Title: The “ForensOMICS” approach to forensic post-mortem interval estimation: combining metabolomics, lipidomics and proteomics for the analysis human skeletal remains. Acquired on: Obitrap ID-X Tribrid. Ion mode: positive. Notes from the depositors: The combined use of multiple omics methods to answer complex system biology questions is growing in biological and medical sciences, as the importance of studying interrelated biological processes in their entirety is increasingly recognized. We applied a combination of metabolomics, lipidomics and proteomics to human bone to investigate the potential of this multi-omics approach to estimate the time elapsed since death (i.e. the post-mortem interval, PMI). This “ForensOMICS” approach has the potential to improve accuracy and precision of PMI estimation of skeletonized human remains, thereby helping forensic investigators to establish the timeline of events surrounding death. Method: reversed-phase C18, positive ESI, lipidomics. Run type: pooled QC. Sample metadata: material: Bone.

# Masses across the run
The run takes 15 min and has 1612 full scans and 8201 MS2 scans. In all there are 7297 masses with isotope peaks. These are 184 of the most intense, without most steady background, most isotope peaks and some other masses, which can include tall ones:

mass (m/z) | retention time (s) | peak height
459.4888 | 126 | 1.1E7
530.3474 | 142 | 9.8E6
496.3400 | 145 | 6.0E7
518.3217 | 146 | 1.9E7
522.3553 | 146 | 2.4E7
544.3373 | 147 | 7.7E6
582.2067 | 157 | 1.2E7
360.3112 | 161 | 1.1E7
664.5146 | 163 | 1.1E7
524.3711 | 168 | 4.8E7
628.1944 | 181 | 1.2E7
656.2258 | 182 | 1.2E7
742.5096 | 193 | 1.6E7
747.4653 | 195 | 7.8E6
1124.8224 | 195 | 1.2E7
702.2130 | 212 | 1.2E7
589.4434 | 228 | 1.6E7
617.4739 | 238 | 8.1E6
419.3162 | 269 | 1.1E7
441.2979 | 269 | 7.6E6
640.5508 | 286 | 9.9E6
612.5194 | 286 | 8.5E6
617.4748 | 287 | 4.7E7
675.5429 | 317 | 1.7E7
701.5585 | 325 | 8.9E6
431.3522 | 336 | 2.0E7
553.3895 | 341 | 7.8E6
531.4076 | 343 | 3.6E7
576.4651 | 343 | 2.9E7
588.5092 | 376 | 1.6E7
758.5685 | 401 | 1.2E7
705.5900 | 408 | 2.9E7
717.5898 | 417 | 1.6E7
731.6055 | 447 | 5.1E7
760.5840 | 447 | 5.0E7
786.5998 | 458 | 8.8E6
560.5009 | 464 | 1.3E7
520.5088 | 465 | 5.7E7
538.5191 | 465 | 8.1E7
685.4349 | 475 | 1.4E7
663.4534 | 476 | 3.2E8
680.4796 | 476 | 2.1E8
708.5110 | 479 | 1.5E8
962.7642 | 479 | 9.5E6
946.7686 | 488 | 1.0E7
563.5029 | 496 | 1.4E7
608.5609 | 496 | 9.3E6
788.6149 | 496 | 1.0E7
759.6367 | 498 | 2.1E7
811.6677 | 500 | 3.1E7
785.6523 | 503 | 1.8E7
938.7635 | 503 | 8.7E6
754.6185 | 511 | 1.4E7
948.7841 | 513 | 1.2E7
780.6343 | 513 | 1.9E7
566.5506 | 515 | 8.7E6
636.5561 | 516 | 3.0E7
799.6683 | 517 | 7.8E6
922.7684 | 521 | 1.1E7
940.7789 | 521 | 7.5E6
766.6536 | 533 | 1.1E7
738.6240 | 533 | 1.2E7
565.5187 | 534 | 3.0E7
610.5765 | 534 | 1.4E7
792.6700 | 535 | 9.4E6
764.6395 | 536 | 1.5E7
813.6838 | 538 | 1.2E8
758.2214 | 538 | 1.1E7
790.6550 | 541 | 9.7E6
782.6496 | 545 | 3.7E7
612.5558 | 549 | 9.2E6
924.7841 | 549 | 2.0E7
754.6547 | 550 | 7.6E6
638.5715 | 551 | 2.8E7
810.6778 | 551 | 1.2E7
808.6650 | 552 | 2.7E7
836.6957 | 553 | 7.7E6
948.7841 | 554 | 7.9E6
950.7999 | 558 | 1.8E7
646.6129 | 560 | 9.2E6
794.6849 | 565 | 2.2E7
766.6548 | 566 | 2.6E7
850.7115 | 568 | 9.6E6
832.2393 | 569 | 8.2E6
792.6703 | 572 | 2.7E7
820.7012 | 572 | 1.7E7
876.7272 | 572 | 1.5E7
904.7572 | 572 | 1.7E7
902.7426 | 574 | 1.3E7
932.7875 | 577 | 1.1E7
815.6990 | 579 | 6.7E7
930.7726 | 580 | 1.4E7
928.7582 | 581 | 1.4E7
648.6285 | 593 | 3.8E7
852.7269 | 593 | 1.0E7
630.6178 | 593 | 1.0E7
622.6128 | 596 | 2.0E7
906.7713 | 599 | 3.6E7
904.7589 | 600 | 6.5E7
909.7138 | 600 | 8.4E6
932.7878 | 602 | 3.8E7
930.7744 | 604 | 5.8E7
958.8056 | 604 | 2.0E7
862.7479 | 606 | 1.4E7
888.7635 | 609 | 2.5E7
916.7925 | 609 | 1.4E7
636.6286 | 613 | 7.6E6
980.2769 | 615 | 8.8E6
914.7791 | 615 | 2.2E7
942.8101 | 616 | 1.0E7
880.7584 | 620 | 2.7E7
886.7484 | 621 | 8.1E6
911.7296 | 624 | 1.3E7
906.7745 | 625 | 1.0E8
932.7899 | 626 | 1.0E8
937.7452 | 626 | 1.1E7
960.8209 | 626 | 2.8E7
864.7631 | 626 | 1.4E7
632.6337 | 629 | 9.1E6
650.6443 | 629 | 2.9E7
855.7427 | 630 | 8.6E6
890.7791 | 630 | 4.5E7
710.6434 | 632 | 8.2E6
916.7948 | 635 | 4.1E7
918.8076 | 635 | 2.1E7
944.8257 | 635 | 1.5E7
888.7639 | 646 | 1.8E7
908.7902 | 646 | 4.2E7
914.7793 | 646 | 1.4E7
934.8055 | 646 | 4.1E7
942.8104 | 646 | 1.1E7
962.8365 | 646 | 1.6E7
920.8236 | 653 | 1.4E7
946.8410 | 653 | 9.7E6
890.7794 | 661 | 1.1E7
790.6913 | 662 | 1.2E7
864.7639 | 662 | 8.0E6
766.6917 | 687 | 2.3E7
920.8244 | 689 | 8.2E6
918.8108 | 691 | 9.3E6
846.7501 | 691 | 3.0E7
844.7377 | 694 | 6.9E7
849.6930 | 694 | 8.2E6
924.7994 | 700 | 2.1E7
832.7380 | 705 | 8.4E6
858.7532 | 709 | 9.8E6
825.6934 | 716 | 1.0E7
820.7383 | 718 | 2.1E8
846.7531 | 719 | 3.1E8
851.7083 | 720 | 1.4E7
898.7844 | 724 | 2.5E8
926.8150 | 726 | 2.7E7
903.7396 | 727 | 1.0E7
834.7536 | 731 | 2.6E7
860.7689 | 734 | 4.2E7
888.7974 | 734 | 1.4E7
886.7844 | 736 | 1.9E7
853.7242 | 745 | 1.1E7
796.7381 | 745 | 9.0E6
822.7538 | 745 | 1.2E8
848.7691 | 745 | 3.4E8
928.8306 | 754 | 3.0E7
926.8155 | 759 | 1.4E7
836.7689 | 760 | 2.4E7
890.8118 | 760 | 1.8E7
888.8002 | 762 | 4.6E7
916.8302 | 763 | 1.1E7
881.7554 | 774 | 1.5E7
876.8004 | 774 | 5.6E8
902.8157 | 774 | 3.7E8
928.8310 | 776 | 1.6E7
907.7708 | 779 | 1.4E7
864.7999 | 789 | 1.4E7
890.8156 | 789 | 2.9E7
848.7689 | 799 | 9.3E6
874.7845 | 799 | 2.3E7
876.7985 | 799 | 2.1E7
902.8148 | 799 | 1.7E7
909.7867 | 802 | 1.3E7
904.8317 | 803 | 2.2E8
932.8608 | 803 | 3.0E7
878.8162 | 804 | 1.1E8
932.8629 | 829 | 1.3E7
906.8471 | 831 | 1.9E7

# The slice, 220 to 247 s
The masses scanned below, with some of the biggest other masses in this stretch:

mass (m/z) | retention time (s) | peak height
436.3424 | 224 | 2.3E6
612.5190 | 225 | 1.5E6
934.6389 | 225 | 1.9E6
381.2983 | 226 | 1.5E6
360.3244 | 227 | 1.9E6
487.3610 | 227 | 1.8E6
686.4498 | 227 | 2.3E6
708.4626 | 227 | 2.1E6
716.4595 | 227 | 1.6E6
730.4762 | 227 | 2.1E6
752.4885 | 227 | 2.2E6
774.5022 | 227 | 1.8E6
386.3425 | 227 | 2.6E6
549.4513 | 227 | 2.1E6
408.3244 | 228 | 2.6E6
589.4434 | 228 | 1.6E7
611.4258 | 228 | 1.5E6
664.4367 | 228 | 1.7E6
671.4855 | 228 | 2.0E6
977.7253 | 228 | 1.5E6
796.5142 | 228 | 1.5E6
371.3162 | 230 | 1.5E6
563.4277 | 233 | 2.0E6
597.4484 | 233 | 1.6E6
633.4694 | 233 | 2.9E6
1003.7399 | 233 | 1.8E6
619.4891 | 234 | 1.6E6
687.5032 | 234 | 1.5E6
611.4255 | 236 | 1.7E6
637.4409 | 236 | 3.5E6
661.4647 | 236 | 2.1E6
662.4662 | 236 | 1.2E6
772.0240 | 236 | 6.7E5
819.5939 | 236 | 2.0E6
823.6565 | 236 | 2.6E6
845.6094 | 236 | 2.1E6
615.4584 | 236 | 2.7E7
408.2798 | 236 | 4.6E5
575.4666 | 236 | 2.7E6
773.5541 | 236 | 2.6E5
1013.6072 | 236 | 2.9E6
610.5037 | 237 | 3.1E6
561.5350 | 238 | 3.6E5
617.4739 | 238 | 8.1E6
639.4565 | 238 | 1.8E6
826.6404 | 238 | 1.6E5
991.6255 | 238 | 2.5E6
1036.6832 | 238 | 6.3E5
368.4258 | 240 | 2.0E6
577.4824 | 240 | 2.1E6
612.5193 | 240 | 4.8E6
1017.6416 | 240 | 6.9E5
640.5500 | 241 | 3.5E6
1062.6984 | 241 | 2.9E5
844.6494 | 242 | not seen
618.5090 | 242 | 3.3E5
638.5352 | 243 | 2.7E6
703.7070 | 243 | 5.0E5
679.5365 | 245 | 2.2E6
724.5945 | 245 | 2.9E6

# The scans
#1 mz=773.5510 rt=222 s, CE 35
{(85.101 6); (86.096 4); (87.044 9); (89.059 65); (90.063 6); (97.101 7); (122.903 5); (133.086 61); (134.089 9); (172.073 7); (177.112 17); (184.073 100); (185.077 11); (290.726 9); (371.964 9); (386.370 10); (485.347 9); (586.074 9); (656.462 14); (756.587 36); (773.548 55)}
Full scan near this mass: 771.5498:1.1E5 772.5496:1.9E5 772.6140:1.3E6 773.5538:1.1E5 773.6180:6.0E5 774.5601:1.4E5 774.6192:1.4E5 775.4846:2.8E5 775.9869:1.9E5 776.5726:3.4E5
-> Probably PC 34:3;O, C42H78NO9P, as [M+H]+. What was isolated is the M+1 isotope of that ion. The spectrum may be mixed.

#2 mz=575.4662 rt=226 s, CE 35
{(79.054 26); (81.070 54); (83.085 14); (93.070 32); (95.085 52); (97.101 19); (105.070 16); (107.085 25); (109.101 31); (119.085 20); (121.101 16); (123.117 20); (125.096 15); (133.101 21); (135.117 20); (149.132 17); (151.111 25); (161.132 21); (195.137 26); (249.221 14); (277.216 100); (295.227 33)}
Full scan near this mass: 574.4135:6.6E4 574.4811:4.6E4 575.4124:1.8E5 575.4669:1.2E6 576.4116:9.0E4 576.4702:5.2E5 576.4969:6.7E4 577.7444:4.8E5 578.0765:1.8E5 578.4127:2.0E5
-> Ion formula probably C36H63O5+.
Peak assignments:
  m/z 79.054 C6H7+
  m/z 81.070 C6H9+
  m/z 83.085 C6H11+
  m/z 93.070 C7H9+
  m/z 95.085 C7H11+
  m/z 97.101 C7H13+
  m/z 105.070 C8H9+
  m/z 107.085 C8H11+
  m/z 109.101 C8H13+
  m/z 119.085 C9H11+
  m/z 121.101 C9H13+
  m/z 123.117 C9H15+
  m/z 125.096 C8H13O+
  m/z 135.117 C10H15+
  m/z 149.132 C11H17+
  m/z 151.111 C10H15O+
  m/z 161.132 C12H17+
  m/z 195.137 C12H19O2+
  m/z 249.221 C17H29O+
  m/z 277.216 C18H29O2+
  m/z 295.227 C18H31O3+

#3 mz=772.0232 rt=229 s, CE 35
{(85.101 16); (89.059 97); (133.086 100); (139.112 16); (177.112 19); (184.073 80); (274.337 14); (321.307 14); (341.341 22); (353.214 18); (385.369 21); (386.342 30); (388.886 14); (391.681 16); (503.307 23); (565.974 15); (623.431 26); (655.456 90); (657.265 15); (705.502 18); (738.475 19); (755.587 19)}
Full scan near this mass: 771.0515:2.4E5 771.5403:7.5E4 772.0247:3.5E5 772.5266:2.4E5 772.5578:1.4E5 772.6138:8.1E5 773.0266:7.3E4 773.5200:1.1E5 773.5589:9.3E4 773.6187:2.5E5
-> Low-mass fragments fit 139.112 C9H15O+, 89.059 C4H9O2+, 85.101 C6H13+. No formula scored well. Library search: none. The spectrum may be mixed.

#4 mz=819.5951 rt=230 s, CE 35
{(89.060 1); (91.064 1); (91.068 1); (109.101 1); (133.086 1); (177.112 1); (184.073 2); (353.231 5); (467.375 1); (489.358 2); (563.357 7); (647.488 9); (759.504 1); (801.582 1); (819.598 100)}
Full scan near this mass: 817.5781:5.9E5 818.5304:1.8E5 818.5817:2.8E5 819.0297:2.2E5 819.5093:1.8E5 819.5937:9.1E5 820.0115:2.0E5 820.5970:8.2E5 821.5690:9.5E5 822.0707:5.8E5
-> Low-mass fragments fit 109.101 C8H13+, 89.060 C4H9O2+. No formula scored well. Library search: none.

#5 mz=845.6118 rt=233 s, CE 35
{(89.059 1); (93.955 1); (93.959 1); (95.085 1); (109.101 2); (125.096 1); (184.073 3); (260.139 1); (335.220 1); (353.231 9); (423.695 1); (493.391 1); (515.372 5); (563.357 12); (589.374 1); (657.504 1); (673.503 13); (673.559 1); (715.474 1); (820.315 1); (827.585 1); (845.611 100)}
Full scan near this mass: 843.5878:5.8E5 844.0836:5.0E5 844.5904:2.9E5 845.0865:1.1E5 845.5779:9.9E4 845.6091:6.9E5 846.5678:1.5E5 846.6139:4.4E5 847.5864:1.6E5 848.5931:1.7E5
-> Low-mass fragments fit 109.101 C8H13+, 95.085 C7H11+. No formula scored well. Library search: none.

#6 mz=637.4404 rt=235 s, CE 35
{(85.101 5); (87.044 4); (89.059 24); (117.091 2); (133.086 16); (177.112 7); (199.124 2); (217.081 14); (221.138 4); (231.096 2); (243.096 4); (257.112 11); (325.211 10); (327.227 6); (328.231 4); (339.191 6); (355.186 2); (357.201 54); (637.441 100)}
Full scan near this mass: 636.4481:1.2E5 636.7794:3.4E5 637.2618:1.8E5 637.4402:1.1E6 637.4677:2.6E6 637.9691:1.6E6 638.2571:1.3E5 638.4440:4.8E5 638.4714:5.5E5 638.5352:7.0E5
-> Low-mass fragments fit 89.059 C4H9O2+, 87.044 C4H7O2+, 85.101 C6H13+. No formula scored well. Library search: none. The spectrum may be mixed.

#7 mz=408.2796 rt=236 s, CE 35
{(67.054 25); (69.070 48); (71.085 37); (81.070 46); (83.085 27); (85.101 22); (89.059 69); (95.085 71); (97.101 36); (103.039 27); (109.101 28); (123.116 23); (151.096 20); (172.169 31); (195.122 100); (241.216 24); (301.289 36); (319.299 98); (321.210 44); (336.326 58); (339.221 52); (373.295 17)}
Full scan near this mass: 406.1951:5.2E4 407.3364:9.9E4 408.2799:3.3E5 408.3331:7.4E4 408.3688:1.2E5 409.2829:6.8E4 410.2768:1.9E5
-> Low-mass fragments fit 172.169 C10H22NO+, 151.096 C6H15O4+, 123.116 C9H15+, 109.101 C8H13+, 103.039 C4H7O3+, 97.101 C7H13+, 95.085 C7H11+, 89.059 C4H9O2+, 85.101 C6H13+, 83.085 C6H11+, 81.070 C6H9+, 71.085 C5H11+, 69.070 C5H9+, 67.054 C5H7+. No formula scored well. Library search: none.

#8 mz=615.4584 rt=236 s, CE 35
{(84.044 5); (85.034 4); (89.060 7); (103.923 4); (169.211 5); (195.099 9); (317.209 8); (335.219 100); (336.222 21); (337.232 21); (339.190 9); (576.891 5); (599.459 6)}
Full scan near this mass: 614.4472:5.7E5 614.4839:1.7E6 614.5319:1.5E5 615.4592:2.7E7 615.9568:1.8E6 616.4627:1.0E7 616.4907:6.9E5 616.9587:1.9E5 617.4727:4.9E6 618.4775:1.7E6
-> Ion C36H64NaO6+, likely [M+Na]+ of C36H64O6; structure open. Class: Fatty Acyls. This scan alone may not settle the call.
Peak assignments:
  m/z 195.099 C9H16NaO3+
  m/z 317.209 C18H30NaO3+
  m/z 335.219 C18H32NaO4+

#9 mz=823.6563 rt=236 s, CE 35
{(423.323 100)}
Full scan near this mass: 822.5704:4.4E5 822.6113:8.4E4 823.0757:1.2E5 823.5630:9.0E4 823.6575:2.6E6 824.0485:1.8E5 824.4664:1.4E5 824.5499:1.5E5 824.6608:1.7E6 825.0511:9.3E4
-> Ion formula probably C54H88NaO4+.

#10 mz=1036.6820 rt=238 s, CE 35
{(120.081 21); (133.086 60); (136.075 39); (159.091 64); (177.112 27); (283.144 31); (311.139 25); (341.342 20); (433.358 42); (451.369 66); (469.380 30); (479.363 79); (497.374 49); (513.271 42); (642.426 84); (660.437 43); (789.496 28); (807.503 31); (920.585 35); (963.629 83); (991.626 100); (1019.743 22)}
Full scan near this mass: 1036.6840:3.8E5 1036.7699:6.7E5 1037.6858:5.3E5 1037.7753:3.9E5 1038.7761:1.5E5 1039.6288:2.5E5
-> Losses from the precursor: C2H7N to 991.626. Low-mass fragments fit 159.091 C10H11N2+, 136.075 C8H10NO+, 120.081 C8H10N+. No formula scored well. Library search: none. The spectrum may be mixed.

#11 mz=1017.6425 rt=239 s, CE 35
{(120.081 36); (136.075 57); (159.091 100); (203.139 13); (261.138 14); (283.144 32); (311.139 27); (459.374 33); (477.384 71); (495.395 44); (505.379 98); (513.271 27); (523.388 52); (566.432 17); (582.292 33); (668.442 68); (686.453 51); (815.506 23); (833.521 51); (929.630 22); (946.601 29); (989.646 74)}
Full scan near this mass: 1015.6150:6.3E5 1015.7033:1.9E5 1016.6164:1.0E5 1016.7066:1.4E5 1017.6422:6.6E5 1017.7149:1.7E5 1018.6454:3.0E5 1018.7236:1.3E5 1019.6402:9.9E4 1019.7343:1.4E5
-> Losses from the precursor: CO to 989.646. Low-mass fragments fit 159.091 C10H11N2+, 136.075 C8H10NO+, 120.081 C8H10N+. No formula scored well. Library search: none.

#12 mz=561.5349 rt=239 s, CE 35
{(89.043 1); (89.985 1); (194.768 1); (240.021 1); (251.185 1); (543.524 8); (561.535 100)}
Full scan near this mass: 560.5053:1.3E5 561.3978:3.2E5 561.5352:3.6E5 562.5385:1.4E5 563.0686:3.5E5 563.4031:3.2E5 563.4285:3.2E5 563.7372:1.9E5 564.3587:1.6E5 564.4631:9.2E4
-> Losses from the precursor: H2O to 543.524. Tentative formulas, best first: C36H69N2O2+, score 0.93. If right, neutral C36H68N2O2, [M+H]+. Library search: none.

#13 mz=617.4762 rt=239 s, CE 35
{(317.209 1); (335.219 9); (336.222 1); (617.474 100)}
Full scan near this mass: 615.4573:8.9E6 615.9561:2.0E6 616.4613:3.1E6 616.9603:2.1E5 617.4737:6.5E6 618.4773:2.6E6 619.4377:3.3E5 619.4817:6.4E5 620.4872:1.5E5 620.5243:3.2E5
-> Ion C36H66NaO6+, likely [M+Na]+ of C36H66O6; structure open.
Peak assignments:
  m/z 317.209 C18H30NaO3+
  m/z 335.219 C18H32NaO4+
  m/z 617.474 precursor

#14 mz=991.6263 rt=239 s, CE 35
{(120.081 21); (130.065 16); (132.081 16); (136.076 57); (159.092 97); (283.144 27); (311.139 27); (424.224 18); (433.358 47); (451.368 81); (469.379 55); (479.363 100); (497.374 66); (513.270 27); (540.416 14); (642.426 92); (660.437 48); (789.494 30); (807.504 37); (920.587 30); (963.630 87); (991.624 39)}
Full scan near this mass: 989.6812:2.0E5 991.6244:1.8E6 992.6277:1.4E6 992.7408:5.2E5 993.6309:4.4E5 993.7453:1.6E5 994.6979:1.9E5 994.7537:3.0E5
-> Ion formula probably C58H83N6O8+.
Peak assignments:
  m/z 120.081 C8H10N+
  m/z 130.065 C9H8N+
  m/z 132.081 C9H10N+
  m/z 136.076 C8H10NO+
  m/z 159.092 C10H11N2+
  m/z 283.144 C17H19N2O2+
  m/z 311.139 C18H19N2O3+
  m/z 433.358 C30H45N2+
  m/z 451.368 C30H47N2O+
  m/z 469.379 C30H49N2O2+
  m/z 479.363 C31H47N2O2+
  m/z 497.374 C31H49N2O3+
  m/z 513.270 C27H37N4O6+
  m/z 642.426 C40H56N3O4+
  m/z 660.437 C40H58N3O5+
  m/z 789.494 C49H65N4O5+
  m/z 807.504 C49H67N4O6+
  m/z 920.587 C55H78N5O7+
  m/z 963.630 C57H83N6O7+
  m/z 991.624 precursor

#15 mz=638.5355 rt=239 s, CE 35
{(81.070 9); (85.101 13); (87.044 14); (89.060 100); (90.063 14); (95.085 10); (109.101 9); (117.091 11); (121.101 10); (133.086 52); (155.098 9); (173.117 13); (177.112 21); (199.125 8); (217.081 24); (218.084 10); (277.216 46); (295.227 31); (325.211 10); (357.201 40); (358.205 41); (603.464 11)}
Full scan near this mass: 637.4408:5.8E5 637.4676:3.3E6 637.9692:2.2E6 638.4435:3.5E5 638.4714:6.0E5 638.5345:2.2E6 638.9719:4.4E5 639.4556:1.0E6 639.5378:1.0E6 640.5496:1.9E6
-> Low-mass fragments fit 173.117 C9H17O3+, 121.101 C9H13+, 117.091 C6H13O2+, 109.101 C8H13+, 95.085 C7H11+, 89.060 C4H9O2+, 87.044 C4H7O2+, 85.101 C6H13+, 81.070 C6H9+. No formula scored well. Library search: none. The spectrum may be mixed.

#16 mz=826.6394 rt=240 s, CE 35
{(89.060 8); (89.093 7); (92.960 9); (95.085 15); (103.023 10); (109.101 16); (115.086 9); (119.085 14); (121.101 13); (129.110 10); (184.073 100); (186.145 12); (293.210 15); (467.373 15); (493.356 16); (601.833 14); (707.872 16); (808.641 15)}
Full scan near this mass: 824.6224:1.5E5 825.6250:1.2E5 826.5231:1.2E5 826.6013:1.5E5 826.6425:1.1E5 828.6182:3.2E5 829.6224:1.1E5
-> Low-mass fragments fit 121.101 C9H13+, 119.085 C9H11+, 109.101 C8H13+, 95.085 C7H11+, 89.060 C4H9O2+. No formula scored well. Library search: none. The spectrum may be mixed.

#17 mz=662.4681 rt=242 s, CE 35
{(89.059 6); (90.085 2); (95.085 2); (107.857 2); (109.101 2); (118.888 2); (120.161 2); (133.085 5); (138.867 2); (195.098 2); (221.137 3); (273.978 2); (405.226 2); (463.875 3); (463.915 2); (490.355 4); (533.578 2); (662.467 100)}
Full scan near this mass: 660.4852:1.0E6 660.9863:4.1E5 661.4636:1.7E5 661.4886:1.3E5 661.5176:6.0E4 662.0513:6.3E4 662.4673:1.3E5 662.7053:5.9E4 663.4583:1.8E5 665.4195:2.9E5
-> Ion formula probably C31H68NO13+. This scan alone may not settle the call.

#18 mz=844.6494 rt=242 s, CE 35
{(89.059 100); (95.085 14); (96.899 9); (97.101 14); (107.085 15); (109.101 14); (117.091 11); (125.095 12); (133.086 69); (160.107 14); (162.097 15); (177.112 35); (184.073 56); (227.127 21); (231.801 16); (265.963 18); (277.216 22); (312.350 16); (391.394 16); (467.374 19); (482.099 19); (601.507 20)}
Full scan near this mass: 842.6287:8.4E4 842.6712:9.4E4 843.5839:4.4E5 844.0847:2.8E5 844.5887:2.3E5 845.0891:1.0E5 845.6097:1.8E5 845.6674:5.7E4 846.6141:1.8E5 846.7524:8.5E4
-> Low-mass fragments fit 160.107 C6H14N3O2+, 117.091 C6H13O2+, 109.101 C8H13+, 107.085 C8H11+, 97.101 C7H13+, 95.085 C7H11+, 89.059 C4H9O2+. No formula scored well. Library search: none.

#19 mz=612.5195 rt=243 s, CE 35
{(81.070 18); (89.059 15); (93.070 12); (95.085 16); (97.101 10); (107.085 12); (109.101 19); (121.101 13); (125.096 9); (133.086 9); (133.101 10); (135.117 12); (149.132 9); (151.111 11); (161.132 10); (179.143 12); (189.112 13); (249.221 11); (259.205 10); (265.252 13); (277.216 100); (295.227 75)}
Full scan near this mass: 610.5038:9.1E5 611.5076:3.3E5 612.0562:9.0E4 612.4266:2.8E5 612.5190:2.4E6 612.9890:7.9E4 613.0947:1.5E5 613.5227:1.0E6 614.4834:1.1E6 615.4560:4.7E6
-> Appears at about the same time as scan 13, and together they fit one molecule, C36H66O6, as [M+Na]+ there and [M+NH4]+ here. The ion is then C36H70NO6+.
Peak assignments:
  m/z 81.070 C6H9+
  m/z 93.070 C7H9+
  m/z 95.085 C7H11+
  m/z 97.101 C7H13+
  m/z 107.085 C8H11+
  m/z 109.101 C8H13+
  m/z 121.101 C9H13+
  m/z 125.096 C8H13O+
  m/z 135.117 C10H15+
  m/z 149.132 C11H17+
  m/z 151.111 C10H15O+
  m/z 161.132 C12H17+
  m/z 179.143 C12H19O+
  m/z 189.112 C9H17O4+
  m/z 249.221 C17H29O+
  m/z 259.205 C18H27O+
  m/z 265.252 C18H33O+
  m/z 277.216 C18H29O2+
  m/z 295.227 C18H31O3+

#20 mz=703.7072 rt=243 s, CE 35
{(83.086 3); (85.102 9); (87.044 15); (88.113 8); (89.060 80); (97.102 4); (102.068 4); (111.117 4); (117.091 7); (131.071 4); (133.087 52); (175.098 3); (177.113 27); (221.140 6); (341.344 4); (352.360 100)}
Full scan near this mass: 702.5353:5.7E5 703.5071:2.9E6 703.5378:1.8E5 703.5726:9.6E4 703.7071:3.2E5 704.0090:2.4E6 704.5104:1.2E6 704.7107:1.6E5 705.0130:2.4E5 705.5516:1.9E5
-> Ion formula probably C46H91N2O2+. This ion alone may not settle the call. The spectrum may be mixed.

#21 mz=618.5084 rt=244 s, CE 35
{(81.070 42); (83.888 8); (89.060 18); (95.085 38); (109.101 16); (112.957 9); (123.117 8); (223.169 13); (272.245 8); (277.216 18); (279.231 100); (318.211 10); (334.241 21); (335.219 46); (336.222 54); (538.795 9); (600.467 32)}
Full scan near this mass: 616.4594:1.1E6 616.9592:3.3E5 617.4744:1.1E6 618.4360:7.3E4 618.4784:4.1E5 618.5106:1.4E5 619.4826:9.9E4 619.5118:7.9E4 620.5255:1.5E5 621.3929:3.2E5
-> Low-mass fragments fit 123.117 C9H15+, 109.101 C8H13+, 95.085 C7H11+, 89.060 C4H9O2+, 81.070 C6H9+. No formula scored well. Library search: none. The spectrum may be mixed.

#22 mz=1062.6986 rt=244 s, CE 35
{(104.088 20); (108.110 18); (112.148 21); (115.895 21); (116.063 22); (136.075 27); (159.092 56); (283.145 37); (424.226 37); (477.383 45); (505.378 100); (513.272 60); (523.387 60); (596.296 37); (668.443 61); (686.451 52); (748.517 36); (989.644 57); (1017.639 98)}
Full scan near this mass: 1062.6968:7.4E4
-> Losses from the precursor: C2H7N to 1017.639. Low-mass fragments fit 159.092 C10H11N2+, 136.075 C8H10NO+. No formula scored well. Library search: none.

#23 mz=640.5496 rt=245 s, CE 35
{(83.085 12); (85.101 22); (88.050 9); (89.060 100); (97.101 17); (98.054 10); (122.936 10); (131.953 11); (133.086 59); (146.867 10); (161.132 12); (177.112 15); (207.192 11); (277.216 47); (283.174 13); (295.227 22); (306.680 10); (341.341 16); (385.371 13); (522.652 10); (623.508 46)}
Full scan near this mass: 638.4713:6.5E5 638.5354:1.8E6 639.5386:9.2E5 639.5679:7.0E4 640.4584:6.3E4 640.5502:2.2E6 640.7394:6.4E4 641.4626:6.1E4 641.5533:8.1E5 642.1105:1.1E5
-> Low-mass fragments fit 161.132 C12H17+, 97.101 C7H13+, 89.060 C4H9O2+, 85.101 C6H13+, 83.085 C6H11+. No formula scored well. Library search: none.

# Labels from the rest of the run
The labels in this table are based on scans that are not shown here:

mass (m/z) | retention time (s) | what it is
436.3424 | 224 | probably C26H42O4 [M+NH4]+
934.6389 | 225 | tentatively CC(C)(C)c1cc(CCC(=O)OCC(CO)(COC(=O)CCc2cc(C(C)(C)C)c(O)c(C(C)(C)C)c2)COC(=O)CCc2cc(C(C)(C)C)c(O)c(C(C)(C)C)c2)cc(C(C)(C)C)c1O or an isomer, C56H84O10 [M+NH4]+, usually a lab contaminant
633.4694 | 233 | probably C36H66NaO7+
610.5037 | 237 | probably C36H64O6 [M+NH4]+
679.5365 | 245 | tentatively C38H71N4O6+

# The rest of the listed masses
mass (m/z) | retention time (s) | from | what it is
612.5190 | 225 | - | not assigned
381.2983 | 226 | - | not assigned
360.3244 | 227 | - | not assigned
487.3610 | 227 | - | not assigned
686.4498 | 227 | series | probably a PEG-type polymer or detergent, one of a series with steps of C2H4O
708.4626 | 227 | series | probably a PEG-type polymer or detergent, one of a series with steps of C2H4O
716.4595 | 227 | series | probably a PEG-type polymer or detergent, one of a series with steps of C2H4O
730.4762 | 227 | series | probably a PEG-type polymer or detergent, one of a series with steps of C2H4O
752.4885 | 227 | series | probably a PEG-type polymer or detergent, one of a series with steps of C2H4O
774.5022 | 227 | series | probably a PEG-type polymer or detergent, one of a series with steps of C2H4O
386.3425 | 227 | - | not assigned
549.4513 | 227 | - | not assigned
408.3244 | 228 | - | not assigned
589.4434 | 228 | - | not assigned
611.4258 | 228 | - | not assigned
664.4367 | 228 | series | probably a PEG-type polymer or detergent, one of a series with steps of C2H4O
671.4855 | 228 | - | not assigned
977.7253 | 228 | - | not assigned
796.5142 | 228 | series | probably a PEG-type polymer or detergent, one of a series with steps of C2H4O
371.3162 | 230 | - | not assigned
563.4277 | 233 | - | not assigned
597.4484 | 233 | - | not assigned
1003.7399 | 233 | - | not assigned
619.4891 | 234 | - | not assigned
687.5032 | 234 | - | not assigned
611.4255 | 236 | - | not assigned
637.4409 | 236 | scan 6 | not assigned
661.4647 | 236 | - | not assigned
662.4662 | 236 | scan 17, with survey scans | probably an isotope peak of 661.4647, and not the ion that its scan alone suggests
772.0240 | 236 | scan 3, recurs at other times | not assigned (perhaps background, or a peak's tail)
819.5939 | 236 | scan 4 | not assigned
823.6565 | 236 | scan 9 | tentatively C54H88NaO4+
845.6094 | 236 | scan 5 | not assigned
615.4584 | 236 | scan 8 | probably C36H64O6 [M+Na]+
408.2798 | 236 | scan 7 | not assigned
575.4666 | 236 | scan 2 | tentatively C36H63O5+
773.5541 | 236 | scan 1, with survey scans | probably an isotope peak of 772.5483
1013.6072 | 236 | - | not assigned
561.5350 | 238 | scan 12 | not assigned
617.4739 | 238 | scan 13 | probably C36H66O6 [M+Na]+
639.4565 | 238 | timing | probably [M+2Na-H]+ of the molecule that gives 617.4739 (C36H66O6)
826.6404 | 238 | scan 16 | not assigned
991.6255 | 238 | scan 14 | tentatively C58H83N6O8+
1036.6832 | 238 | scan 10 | not assigned
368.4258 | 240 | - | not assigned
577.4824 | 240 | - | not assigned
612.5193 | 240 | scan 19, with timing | probably [M+NH4]+ of the molecule that gives 617.4739 (C36H66O6)
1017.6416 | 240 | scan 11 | not assigned
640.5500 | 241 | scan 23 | not assigned
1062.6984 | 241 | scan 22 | not assigned
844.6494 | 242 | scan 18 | not assigned
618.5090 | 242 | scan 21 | not assigned
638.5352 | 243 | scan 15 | not assigned
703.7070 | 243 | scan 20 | tentatively C46H91N2O2+ (the spectrum may be mixed)
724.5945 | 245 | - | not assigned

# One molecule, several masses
- At 238 s, 3 masses probably come from one molecule, C36H66O6: 617.4739 [M+Na]+, 612.5193 [M+NH4]+ and 639.4565 [M+2Na-H]+.